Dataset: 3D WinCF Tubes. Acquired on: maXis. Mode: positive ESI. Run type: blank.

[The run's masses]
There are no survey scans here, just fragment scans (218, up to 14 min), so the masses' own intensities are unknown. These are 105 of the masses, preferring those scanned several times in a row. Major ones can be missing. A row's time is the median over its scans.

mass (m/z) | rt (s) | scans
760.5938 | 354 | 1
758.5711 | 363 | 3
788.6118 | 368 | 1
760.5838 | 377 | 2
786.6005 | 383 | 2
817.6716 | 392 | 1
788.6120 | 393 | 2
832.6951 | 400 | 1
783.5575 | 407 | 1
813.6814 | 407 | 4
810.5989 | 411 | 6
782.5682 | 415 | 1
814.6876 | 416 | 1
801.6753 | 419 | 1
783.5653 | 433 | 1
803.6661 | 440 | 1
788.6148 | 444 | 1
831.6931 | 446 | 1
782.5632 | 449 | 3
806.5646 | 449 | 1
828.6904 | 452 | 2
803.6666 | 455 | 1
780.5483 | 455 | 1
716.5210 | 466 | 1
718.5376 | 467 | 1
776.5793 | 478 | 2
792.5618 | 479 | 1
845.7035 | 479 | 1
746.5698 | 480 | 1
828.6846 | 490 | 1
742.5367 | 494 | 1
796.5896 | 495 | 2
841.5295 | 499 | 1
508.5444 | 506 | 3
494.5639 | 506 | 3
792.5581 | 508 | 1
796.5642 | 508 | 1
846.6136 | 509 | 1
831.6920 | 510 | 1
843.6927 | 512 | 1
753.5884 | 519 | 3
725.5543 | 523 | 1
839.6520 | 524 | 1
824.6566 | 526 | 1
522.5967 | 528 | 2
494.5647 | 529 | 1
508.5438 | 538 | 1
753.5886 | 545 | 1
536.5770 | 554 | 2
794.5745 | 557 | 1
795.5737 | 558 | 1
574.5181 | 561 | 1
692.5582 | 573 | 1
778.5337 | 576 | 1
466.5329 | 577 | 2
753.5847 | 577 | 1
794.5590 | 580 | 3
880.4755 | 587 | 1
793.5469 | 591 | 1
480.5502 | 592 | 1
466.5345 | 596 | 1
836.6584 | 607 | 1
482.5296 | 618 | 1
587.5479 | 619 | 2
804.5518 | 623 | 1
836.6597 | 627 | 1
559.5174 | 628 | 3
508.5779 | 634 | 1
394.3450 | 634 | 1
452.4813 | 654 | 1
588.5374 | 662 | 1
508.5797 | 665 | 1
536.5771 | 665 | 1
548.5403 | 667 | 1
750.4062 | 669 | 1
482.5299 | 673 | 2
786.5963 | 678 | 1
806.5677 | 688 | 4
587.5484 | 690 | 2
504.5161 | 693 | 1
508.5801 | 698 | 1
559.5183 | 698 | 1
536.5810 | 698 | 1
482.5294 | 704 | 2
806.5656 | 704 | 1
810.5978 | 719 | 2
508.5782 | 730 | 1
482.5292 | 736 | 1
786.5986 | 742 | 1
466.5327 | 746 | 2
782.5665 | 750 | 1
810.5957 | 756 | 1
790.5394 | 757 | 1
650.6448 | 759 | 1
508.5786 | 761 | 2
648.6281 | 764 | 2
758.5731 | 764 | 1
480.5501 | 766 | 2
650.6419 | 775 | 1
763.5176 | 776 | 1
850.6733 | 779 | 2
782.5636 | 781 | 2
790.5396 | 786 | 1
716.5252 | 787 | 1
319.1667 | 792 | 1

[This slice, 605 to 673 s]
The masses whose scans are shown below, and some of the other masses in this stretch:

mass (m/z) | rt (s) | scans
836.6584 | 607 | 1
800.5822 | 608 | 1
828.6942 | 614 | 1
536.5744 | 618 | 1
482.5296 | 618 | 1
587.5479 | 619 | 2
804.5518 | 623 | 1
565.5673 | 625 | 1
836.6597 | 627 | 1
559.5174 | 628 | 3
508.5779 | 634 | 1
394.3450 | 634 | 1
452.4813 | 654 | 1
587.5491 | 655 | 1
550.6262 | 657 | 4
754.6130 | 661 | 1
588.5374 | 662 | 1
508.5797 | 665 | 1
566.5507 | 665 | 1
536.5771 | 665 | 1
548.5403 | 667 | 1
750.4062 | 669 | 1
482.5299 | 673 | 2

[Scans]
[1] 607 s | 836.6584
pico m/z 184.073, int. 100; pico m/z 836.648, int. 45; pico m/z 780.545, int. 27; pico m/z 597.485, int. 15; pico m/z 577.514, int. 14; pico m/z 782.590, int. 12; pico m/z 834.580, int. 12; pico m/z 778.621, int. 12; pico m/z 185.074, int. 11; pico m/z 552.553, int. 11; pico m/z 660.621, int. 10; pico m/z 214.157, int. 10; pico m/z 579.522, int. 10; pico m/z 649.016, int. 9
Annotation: Ion formula probably C46H92N3NaO6P+. Another ion of the same compound would help confirm this. (p = 0.71).
Peaks: 552.553 = C39H70N+

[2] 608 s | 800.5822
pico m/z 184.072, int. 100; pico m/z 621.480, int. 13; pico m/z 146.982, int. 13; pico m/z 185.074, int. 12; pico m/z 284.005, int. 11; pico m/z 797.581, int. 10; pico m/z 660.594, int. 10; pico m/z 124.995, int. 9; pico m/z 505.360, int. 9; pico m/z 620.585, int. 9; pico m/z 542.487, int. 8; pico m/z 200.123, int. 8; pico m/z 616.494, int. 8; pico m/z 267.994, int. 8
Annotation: Likely the lipid PC 36:3;O (C44H82NO9P, [M+H]+). (p = 0.74).
Peaks: 616.494 = C38H66NO5+

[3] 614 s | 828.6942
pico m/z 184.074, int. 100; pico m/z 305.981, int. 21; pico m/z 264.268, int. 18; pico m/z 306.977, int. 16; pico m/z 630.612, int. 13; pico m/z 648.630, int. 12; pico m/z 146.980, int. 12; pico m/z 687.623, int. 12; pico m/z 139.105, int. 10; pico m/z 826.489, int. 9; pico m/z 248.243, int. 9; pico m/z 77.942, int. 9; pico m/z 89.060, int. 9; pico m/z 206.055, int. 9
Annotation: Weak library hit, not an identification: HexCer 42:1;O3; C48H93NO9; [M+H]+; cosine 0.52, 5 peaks. Mass differences fit C6H12O6 to 648.630. Small ions: 89.060 C4H9O2+.

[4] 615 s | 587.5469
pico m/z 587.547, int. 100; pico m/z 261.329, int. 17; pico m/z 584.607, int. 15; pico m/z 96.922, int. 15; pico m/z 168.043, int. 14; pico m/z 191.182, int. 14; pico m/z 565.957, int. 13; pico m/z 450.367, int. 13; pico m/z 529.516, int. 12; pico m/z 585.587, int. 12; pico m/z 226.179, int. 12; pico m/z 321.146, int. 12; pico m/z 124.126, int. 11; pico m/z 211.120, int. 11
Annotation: Ion formula probably C36H72N2NaO2+. Another ion of the same compound would help confirm this.

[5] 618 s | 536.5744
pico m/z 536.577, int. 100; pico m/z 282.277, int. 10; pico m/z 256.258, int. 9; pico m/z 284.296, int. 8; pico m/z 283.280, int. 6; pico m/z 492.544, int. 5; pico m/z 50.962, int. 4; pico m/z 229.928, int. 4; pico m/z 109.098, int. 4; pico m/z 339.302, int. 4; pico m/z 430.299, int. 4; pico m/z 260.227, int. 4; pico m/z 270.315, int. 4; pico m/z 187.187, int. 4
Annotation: Ion formula probably C36H74NO+. A better scan would help confirm this.

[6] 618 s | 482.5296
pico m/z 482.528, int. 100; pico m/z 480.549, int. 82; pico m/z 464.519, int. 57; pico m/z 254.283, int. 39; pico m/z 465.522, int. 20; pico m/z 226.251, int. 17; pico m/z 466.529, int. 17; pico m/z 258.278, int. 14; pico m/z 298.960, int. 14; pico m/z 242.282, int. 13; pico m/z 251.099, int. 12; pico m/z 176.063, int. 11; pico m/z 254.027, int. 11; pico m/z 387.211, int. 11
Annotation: Mass differences fit H2O to 464.519.

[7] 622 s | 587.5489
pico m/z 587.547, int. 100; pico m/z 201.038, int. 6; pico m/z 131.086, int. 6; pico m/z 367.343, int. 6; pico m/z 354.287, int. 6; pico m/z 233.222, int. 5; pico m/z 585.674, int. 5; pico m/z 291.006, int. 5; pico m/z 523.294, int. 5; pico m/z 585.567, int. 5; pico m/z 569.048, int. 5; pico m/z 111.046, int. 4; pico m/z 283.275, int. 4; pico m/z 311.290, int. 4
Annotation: Ion formula C36H72N2NaO2+; adduct and structure open. Another ion of the same compound would help confirm this.

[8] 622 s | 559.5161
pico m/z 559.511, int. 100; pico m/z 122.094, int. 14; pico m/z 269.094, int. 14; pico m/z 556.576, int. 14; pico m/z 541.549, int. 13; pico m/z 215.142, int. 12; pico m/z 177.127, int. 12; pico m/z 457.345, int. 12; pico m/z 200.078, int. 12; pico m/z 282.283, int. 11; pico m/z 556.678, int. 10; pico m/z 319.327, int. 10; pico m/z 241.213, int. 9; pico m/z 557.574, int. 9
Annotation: Ion formula C34H68N2NaO2+; adduct and structure open. Another ion of the same compound would help confirm this.

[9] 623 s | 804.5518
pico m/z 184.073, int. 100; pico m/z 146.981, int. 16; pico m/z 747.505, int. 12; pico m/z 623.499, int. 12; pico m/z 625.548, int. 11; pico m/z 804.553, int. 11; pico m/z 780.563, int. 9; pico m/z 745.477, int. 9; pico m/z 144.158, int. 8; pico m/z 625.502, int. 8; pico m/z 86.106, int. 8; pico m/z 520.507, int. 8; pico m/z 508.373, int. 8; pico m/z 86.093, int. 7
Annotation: Ion formula probably C46H79NO8P+. (p = 0.79).
Peaks: 804.553 = precursor; 745.477 = C43H70O8P+ (C3H9N lost); 520.507 = C34H66NO2+

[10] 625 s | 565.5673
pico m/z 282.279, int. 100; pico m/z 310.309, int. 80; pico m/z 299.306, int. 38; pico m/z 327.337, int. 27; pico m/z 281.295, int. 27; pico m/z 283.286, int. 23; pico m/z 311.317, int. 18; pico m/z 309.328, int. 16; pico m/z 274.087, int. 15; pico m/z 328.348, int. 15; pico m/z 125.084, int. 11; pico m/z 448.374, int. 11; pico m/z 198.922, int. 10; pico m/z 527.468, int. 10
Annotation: Tentatively N-[2-(hexadecanoylamino)ethyl]octadecanamide, CCCCCCCCCCCCCCCCCC(=O)NCCNC(=O)CCCCCCCCCCCCCCC or a related isomer (C36H72N2O2, [M+H]+). (p = 0.68).
Peaks: 327.337 = C20H43N2O+; 310.309 = C20H40NO+; 309.328 = C20H41N2+; 299.306 = C18H39N2O+; 282.279 = C18H36NO+; 281.295 = C18H37N2+

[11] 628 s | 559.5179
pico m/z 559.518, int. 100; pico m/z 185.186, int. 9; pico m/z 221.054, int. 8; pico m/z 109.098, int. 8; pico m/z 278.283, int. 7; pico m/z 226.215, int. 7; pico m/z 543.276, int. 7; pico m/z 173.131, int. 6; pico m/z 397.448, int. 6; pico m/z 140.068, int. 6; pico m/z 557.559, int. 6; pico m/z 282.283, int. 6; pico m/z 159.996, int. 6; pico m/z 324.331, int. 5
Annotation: Ion formula probably C34H68N2NaO2+. Another ion of the same compound would help confirm this.

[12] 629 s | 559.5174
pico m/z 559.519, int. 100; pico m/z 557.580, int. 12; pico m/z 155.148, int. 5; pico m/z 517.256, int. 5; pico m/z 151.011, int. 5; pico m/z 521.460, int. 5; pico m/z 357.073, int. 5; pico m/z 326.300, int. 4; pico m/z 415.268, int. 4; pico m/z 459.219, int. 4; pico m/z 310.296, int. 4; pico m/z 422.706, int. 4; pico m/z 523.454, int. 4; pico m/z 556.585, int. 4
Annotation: Ion formula probably C34H68N2NaO2+. Another ion of the same compound would help confirm this.

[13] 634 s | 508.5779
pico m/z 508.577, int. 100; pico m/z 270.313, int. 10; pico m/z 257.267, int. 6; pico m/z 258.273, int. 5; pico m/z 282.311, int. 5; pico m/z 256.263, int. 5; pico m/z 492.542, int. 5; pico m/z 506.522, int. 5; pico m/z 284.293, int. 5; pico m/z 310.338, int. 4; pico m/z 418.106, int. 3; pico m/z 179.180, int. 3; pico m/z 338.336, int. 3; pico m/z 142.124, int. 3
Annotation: Ion formula probably C35H74N+. A better scan would help confirm this.

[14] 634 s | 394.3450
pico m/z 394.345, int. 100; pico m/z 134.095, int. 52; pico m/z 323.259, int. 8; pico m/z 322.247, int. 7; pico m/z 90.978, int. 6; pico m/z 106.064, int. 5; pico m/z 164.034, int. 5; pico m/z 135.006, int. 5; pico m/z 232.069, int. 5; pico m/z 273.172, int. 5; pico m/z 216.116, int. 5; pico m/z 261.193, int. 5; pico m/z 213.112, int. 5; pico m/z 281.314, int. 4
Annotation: Likely formula C28H43N ([M+H]+, ion C28H44N+). (p = 0.81). Class: Benzene and substituted derivatives.
Peaks: 394.345 = precursor; 134.095 = C9H12N+; 106.064 = C7H8N+

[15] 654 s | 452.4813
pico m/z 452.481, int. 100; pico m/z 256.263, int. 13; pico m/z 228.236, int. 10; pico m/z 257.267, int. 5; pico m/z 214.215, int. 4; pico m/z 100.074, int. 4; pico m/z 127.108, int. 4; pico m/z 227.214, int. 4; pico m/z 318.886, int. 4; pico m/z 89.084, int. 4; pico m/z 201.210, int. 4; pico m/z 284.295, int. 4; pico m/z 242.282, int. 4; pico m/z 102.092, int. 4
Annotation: Ion formula probably C30H62NO+.

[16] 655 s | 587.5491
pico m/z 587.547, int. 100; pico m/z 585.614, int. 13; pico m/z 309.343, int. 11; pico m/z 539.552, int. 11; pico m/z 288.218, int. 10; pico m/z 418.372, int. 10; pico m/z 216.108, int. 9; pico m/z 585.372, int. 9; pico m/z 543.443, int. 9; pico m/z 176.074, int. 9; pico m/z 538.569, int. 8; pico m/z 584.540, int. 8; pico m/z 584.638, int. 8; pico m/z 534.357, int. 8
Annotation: Ion formula probably C36H72N2NaO2+. Another ion of the same compound would help confirm this.

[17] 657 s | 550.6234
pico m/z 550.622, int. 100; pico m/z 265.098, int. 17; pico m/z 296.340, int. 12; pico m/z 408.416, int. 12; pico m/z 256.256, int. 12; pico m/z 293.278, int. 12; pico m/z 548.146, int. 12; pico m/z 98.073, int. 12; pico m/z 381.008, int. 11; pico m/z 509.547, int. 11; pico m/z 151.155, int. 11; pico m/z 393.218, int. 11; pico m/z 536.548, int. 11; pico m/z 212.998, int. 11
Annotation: Ion formula probably C38H80N+. A better scan would help confirm this. Some main peaks are unassigned, so the spectrum may be mixed.

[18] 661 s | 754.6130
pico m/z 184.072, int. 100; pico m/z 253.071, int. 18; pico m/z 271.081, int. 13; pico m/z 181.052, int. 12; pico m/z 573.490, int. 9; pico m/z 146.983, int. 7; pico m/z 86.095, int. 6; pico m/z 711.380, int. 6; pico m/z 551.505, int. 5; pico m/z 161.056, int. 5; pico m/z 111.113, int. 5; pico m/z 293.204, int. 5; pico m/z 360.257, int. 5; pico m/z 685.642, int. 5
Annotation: Tentatively the lipid PC O-36:4 (C44H84NO6P, [M+H]+). (p = 0.57).
Peaks: 146.983 = C4H4O4P+; 86.095 = C5H12N+

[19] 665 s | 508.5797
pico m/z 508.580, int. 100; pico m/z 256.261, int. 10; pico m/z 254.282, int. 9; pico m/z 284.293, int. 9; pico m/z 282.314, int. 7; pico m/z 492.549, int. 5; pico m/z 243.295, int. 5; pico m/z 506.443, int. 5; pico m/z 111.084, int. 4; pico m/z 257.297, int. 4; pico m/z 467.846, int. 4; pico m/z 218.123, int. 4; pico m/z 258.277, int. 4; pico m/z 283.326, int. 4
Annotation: Ion formula probably C35H74N+. A better scan would help confirm this.

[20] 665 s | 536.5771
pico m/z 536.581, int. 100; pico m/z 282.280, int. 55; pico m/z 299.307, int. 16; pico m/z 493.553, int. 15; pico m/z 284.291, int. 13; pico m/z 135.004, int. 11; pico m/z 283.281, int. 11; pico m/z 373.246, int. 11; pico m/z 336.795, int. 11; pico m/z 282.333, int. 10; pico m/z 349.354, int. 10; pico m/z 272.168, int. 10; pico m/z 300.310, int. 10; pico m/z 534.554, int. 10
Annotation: Tentative formulas, best first: C36H74NO+ 0.09.

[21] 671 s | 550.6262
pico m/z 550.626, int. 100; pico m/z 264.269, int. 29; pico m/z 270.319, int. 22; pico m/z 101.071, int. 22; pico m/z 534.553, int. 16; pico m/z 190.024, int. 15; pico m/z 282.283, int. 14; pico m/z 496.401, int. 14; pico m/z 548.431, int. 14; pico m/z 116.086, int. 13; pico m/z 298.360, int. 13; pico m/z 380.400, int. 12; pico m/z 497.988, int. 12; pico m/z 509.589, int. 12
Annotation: Ion formula probably C38H80N+. Some main peaks are unassigned, so the spectrum may be mixed.

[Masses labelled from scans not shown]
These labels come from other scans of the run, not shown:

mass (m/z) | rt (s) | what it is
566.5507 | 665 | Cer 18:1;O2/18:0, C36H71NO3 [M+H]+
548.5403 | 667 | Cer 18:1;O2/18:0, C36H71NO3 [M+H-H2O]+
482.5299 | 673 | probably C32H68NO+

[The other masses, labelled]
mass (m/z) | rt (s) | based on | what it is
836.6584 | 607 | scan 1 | tentatively C46H92N3NaO6P+
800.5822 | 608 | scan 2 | likely PC 36:3;O, C44H82NO9P [M+H]+
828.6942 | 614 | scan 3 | unknown
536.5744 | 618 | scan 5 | tentatively C36H74NO+
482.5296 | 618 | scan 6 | unknown
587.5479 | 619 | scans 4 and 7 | tentatively C36H72N2NaO2+
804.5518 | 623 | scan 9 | tentatively C46H79NO8P+
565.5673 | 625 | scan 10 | tentatively N-[2-(hexadecanoylamino)ethyl]octadecanamide or an isomer, C36H72N2O2 [M+H]+, usually a lab contaminant
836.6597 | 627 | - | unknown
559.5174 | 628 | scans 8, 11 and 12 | probably C34H68N2NaO2+
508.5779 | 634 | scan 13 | tentatively C35H74N+
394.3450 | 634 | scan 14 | probably C28H43N [M+H]+
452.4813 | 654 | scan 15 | tentatively C30H62NO+
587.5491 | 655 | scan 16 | tentatively C36H72N2NaO2+
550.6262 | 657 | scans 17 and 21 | tentatively C38H80N+ (the spectrum may be mixed)
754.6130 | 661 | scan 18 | tentatively PC O-36:4, C44H84NO6P [M+H]+
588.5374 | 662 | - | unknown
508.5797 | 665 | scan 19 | tentatively C35H74N+
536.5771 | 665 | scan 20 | unknown
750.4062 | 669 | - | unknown